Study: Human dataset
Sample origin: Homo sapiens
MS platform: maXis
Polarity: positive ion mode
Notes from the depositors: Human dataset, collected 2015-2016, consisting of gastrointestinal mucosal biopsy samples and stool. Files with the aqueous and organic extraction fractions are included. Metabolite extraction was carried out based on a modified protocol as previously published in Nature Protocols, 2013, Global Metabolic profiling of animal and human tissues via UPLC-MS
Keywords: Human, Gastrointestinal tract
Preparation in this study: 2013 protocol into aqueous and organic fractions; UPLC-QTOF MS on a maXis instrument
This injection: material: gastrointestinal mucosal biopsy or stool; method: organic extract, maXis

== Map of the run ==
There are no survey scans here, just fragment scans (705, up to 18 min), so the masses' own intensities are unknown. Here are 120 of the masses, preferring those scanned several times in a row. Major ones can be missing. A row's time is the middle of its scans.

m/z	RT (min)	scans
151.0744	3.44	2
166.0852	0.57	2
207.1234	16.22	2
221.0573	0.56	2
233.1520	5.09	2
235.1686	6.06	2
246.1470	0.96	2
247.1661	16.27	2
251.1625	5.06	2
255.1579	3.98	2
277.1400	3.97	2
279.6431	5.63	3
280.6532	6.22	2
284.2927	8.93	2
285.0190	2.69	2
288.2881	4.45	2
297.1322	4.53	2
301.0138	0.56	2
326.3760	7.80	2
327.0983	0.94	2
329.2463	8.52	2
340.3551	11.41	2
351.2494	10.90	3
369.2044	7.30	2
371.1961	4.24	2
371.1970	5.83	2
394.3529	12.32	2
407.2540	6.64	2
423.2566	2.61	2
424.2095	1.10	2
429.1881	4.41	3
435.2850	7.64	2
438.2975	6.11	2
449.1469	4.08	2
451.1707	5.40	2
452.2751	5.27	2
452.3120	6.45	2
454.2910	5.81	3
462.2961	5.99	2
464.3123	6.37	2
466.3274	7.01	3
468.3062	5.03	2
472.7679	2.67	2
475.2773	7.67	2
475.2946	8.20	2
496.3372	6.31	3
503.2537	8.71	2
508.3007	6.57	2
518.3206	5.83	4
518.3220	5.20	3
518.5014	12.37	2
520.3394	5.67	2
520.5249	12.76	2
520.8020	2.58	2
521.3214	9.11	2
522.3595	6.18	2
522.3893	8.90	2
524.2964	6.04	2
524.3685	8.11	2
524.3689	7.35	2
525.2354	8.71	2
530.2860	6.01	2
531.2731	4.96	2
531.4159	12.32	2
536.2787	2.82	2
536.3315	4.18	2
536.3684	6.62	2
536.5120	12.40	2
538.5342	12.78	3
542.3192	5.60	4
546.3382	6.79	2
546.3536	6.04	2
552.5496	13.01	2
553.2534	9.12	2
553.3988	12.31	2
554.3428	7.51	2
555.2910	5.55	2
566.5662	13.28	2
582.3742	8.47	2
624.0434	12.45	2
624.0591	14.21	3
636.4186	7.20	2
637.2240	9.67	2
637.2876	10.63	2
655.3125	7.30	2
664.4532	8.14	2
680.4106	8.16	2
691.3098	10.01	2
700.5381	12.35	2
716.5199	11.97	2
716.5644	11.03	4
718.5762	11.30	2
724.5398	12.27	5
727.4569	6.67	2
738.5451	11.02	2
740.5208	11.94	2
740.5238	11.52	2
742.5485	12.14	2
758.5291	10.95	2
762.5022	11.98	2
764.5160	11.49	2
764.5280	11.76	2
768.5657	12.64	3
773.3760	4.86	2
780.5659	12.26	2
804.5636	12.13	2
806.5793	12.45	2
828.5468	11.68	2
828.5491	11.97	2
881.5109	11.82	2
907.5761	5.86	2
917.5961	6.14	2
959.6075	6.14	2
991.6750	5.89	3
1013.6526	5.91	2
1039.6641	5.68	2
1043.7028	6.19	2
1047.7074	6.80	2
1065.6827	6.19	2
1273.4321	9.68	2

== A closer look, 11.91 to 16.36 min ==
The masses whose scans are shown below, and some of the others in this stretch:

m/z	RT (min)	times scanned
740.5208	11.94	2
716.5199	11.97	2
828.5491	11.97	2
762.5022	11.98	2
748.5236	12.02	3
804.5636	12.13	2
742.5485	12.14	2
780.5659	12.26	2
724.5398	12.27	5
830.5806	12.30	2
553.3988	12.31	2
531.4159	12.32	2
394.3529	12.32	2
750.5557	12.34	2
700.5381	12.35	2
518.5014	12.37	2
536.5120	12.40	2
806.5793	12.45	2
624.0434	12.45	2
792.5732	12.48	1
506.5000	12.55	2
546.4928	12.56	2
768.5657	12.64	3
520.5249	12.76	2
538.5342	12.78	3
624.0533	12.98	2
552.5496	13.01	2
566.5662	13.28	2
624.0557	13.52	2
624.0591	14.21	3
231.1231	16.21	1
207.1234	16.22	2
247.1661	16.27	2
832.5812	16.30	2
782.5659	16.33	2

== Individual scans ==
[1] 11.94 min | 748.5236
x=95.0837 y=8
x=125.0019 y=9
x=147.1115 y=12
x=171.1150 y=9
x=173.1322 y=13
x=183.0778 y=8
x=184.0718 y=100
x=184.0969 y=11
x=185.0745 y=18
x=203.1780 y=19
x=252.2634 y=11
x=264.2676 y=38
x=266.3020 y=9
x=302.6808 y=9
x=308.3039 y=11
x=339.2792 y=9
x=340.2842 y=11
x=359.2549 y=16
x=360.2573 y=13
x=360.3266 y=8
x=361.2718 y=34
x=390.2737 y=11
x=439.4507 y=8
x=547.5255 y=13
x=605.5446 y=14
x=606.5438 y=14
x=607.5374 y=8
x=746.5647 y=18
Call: The ion is C43H75NO7P+. Class: Glycerophospholipids.
Peak assignments:
- 606.5438: C38H72NO4+
- 605.5446: C39H73O4+
- 439.4507: C29H59O2+
- 390.2737: C20H41NO4P+
- 361.2718: C23H37O3+
- 359.2549: C23H35O3+
- 340.2842: C20H38NO3+
- 264.2676: C18H34N+
- 203.1780: C15H23+
- 184.0718: C5H15NO4P+
- 183.0778: C6H16O4P+
- 173.1322: C13H17+
- 171.1150: C13H15+

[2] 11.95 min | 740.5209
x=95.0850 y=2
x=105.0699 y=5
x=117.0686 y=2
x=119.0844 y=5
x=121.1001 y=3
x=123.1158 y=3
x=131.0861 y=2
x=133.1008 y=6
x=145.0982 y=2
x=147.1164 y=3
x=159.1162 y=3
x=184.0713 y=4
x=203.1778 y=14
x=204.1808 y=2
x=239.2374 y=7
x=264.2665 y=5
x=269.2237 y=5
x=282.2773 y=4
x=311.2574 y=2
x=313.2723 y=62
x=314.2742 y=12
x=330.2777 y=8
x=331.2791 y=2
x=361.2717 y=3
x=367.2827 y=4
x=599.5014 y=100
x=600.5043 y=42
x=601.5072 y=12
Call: Lipid: PE 36:4 (C41H74NO8P, [M+H]+). Sum composition; the individual chains are not resolved.
Peak assignments:
- 599.5014: C39H67O4+
- 330.2777: C22H36NO+
- 313.2723: C19H37O3+
- 269.2237: C20H29+
- 264.2665: C18H34N+
- 203.1778: C15H23+
- 133.1008: C10H13+
- 119.0844: C9H11+
- 105.0699: C8H9+

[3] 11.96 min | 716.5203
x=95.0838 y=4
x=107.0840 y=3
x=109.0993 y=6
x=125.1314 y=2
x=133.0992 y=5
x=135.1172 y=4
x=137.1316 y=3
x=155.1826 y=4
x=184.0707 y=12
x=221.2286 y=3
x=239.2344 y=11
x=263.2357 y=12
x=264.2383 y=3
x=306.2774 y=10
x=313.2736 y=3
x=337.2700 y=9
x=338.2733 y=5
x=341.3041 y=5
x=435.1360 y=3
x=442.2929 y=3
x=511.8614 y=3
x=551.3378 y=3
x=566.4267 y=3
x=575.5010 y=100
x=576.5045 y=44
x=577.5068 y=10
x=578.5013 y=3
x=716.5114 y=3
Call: The ion is C39H75NO8P+. Class: Glycerophospholipids.
Peak assignments:
- 716.5114: C39H75NO8P+ (precursor)
- 575.5010: C37H67O4+
- 341.3041: C21H41O3+
- 306.2774: C20H36NO+
- 263.2357: C18H31O+
- 239.2344: C16H31O+

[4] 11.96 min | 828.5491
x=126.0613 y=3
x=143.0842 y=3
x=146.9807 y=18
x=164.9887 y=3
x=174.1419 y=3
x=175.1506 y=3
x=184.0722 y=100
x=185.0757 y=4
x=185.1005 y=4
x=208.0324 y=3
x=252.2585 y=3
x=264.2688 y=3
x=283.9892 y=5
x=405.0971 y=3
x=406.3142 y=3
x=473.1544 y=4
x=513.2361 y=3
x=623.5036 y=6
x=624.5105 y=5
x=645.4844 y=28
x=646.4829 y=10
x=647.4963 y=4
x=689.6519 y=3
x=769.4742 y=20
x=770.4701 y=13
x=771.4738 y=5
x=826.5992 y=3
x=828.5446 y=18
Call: Probably PC 40:9, C48H78NO8P, as [M+H]+.
Peak assignments:
- 828.5446: C48H79NO8P+ (precursor)
- 770.4701: C44H69NO8P+ loss of C4H10
- 769.4742: C45H70O8P+ loss of C3H9N
- 647.4963: C36H72O7P+
- 184.0722: C5H15NO4P+

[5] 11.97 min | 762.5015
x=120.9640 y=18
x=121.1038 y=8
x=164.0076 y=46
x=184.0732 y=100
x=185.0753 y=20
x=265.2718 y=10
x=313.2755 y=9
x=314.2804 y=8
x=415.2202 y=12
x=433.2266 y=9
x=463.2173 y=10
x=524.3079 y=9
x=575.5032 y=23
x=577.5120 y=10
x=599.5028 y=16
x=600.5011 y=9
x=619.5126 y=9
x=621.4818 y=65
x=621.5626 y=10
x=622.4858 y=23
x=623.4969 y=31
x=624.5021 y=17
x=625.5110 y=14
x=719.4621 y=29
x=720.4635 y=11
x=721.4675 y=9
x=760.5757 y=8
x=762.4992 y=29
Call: Appears at about the same time as scan 2, and together they fit one molecule, C41H74NO8P, as [M+H]+ there and [M+Na]+ here. The ion is then C41H74NNaO8P+.
Peak assignments:
- 762.4992: C41H74NNaO8P+ (precursor)
- 719.4621: C39H69NaO8P+ loss of C2H5N
- 625.5110: C39H70NaO4+
- 624.5021: C39H69NaO4+•
- 621.4818: C39H66NaO4+
- 599.5028: C39H67O4+
- 577.5120: C35H70NaO4+
- 463.2173: C23H37NaO6P+
- 314.2804: C20H37NNa+
- 164.0076: C2H8NNaO4P+

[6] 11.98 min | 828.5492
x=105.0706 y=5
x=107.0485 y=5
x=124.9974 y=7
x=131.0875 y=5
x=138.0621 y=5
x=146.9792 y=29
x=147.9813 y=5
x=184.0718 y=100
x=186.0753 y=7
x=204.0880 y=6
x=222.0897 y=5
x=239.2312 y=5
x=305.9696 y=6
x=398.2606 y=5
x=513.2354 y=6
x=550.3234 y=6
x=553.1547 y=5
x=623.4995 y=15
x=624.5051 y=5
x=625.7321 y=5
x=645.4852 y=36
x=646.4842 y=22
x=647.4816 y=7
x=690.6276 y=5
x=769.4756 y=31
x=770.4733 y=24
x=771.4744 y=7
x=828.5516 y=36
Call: Tentative composition C46H80NNaO8P+. Class: Glycerophospholipids.
Peak assignments:
- 828.5516: C46H80NNaO8P+ (precursor)
- 769.4756: C43H71NaO8P+ loss of C3H9N
- 513.2354: C27H39NaO6P+
- 222.0897: C15H12NO+
- 107.0485: C7H7O+

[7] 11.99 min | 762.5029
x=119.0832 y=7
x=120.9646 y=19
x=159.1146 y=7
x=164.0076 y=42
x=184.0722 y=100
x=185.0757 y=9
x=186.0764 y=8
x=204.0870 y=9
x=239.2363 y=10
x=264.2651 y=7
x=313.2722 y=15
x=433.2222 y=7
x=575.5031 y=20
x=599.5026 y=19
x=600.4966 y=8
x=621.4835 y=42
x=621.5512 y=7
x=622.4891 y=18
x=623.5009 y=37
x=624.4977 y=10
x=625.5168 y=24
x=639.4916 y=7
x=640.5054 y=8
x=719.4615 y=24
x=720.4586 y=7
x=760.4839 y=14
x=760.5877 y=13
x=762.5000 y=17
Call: Comes out with scan 2, and together they fit one molecule, C41H74NO8P, as [M+H]+ there and [M+Na]+ here. The ion is then C41H74NNaO8P+.
Peak assignments:
- 762.5000: C41H74NNaO8P+ (precursor)
- 719.4615: C39H69NaO8P+ loss of C2H5N
- 600.4966: C38H66NO4+
- 599.5026: C39H67O4+
- 313.2722: C19H37O3+
- 264.2651: C16H35NNa+
- 239.2363: C16H31O+
- 164.0076: C2H8NNaO4P+

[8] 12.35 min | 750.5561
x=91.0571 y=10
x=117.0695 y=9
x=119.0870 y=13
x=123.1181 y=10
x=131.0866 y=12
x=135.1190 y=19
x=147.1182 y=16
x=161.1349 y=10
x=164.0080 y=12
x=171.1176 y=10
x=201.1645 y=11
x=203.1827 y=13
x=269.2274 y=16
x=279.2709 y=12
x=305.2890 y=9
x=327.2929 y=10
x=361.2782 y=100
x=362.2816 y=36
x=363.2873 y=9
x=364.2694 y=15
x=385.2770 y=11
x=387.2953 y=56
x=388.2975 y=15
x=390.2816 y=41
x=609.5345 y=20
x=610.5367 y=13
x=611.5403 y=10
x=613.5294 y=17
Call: Neutral losses: C2H8NO4P to 609.5345. By mass alone: 117.0695 C9H9+.

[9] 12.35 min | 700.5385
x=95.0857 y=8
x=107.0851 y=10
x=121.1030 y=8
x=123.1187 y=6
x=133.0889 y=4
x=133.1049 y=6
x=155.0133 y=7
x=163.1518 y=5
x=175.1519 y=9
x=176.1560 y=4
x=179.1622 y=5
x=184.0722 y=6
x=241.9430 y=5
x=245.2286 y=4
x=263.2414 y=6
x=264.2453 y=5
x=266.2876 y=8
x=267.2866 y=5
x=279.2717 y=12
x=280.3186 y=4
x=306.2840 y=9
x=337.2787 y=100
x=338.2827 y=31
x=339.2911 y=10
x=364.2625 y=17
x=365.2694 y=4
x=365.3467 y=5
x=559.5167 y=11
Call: Neutral losses: C2H8NO4P to 559.5167. By mass alone: 107.0851 C8H11+, 95.0857 C7H11+.

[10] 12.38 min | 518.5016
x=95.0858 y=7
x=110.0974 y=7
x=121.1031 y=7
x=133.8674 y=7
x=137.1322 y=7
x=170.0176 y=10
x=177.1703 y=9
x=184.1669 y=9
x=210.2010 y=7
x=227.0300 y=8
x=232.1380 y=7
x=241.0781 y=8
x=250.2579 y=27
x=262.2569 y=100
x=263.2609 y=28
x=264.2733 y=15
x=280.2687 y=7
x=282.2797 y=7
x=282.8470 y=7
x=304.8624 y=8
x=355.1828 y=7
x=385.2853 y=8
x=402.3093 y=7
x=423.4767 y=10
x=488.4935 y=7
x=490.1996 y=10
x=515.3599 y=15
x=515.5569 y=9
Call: By mass alone: 137.1322 C10H17+, 95.0858 C7H11+.

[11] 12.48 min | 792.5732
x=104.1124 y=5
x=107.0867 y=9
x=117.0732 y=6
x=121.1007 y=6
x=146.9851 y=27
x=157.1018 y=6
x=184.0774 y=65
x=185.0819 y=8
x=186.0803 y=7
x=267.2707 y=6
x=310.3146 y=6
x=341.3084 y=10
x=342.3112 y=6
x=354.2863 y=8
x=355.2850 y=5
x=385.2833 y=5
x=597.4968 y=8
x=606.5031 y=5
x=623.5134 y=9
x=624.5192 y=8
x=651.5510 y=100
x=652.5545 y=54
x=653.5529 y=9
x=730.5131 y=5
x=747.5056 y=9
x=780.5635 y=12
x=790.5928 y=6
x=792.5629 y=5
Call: Tentative composition C42H83NO10P+. Class: Glycerophospholipids.
Peak assignments:
- 792.5629: C42H83NO10P+ (precursor)
- 651.5510: C40H75O6+
- 624.5192: C37H70NO6+
- 623.5134: C38H72O4P+
- 597.4968: C36H70O4P+
- 385.2833: C22H42O3P+
- 121.1007: C9H13+

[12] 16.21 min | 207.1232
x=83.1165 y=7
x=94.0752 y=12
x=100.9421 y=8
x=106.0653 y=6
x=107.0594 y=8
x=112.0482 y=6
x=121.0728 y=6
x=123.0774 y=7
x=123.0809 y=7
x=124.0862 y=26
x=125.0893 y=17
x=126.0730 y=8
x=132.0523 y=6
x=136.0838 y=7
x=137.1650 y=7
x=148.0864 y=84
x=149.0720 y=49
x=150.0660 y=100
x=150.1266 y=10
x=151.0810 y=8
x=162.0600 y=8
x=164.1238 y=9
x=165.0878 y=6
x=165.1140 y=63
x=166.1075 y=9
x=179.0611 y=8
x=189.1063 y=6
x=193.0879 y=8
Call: Likely formula C10H14N4O ([M+H]+, ion C10H15N4O+). This scan alone may not settle the call.
Peak assignments:
- 150.0660: C7H8N3O+ loss of C3H7N
- 148.0864: C8H10N3+ loss of C2H5NO
- 124.0862: C6H10N3+ loss of C4H5NO
- 107.0594: C6H7N2+
- 106.0653: C7H8N+

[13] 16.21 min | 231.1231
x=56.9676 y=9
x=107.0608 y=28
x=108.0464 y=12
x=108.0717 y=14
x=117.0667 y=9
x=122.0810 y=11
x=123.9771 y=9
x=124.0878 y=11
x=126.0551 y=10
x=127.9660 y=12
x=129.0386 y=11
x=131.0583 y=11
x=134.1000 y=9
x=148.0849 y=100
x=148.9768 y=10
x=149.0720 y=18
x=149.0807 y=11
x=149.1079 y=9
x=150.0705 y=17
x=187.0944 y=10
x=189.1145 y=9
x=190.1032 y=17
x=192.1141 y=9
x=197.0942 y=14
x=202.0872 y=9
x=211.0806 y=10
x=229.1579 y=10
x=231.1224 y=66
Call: Tentative composition C12H15N4O+. The call may need more than this one scan. Much of the strong signal is not assigned to this ion.

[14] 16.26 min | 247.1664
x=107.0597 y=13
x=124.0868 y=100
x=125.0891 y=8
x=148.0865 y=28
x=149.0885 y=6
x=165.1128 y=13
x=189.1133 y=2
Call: Tentative composition C12H19N6+.
Peak assignments:
- 165.1128: C8H13N4+ loss of C4H6N2
- 148.0865: C8H10N3+ loss of C4H9N3
- 124.0868: C6H10N3+
- 107.0597: C6H7N2+

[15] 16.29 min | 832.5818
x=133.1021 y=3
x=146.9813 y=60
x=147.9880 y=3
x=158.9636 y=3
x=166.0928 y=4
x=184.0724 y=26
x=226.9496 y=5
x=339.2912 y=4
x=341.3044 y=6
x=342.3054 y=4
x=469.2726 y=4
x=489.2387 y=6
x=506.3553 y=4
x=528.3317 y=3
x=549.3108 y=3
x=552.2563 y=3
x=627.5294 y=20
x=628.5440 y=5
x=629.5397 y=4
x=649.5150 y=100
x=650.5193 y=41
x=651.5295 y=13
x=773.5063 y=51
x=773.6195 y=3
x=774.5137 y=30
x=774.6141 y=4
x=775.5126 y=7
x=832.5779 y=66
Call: Tentative composition C46H84NNaO8P+. Class: Glycerophospholipids.
Peak assignments:
- 832.5779: C46H84NNaO8P+ (precursor)
- 774.5137: C43H76NaO8P+•
- 773.5063: C43H75NaO8P+ loss of C3H9N
- 628.5440: C44H70NO+
- 341.3044: C21H41O3+
- 146.9813: C2H5NaO4P+

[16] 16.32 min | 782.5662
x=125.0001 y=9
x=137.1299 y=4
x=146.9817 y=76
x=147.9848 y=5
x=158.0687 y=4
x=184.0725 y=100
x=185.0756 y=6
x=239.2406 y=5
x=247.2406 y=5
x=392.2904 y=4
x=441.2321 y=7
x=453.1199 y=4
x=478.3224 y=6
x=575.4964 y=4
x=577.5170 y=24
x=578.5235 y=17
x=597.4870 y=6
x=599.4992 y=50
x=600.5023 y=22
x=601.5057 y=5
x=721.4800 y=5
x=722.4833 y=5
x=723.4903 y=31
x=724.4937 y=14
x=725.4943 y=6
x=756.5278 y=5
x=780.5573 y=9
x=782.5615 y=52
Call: The ion is C42H82NNaO8P+. Class: Glycerophospholipids.
Peak assignments:
- 723.4903: C39H73NaO8P+ loss of C3H9N
- 597.4870: C39H65O4+
- 577.5170: C37H69O4+
- 575.4964: C35H68NaO4+
- 478.3224: C22H50NNaO6P+
- 247.2406: C18H31+
- 146.9817: C2H5NaO4P+

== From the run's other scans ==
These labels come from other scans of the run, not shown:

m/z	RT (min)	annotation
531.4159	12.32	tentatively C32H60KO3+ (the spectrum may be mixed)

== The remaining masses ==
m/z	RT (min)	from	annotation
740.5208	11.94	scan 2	PE 36:4, C41H74NO8P [M+H]+
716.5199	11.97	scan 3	C39H75NO8P+
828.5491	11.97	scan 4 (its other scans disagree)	likely PC 40:9, C48H78NO8P [M+H]+
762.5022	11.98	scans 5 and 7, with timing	probably [M+Na]+ of the molecule that gives 740.5208 (PE 36:4)
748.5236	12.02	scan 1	C43H75NO7P+
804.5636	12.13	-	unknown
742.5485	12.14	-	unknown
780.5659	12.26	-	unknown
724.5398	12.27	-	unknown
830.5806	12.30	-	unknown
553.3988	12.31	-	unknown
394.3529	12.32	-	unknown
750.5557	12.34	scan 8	unknown
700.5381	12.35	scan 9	unknown
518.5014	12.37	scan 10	unknown
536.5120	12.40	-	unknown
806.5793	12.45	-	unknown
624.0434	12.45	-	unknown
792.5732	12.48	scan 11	tentatively C42H83NO10P+
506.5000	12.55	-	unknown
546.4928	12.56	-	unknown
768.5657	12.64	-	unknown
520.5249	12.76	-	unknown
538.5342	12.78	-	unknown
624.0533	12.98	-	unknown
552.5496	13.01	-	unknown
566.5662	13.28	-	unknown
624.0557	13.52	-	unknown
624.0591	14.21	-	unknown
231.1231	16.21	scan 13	tentatively C12H15N4O+ (the spectrum may be mixed)
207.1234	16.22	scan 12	probably C10H14N4O [M+H]+
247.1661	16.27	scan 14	tentatively C12H19N6+
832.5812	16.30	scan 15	tentatively C46H84NNaO8P+
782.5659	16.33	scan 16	C42H82NNaO8P+

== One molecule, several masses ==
- At 11.94 min, 2 masses probably come from one molecule, PE 36:4 (C41H74NO8P): 740.5208 [M+H]+ and 762.5022 [M+Na]+.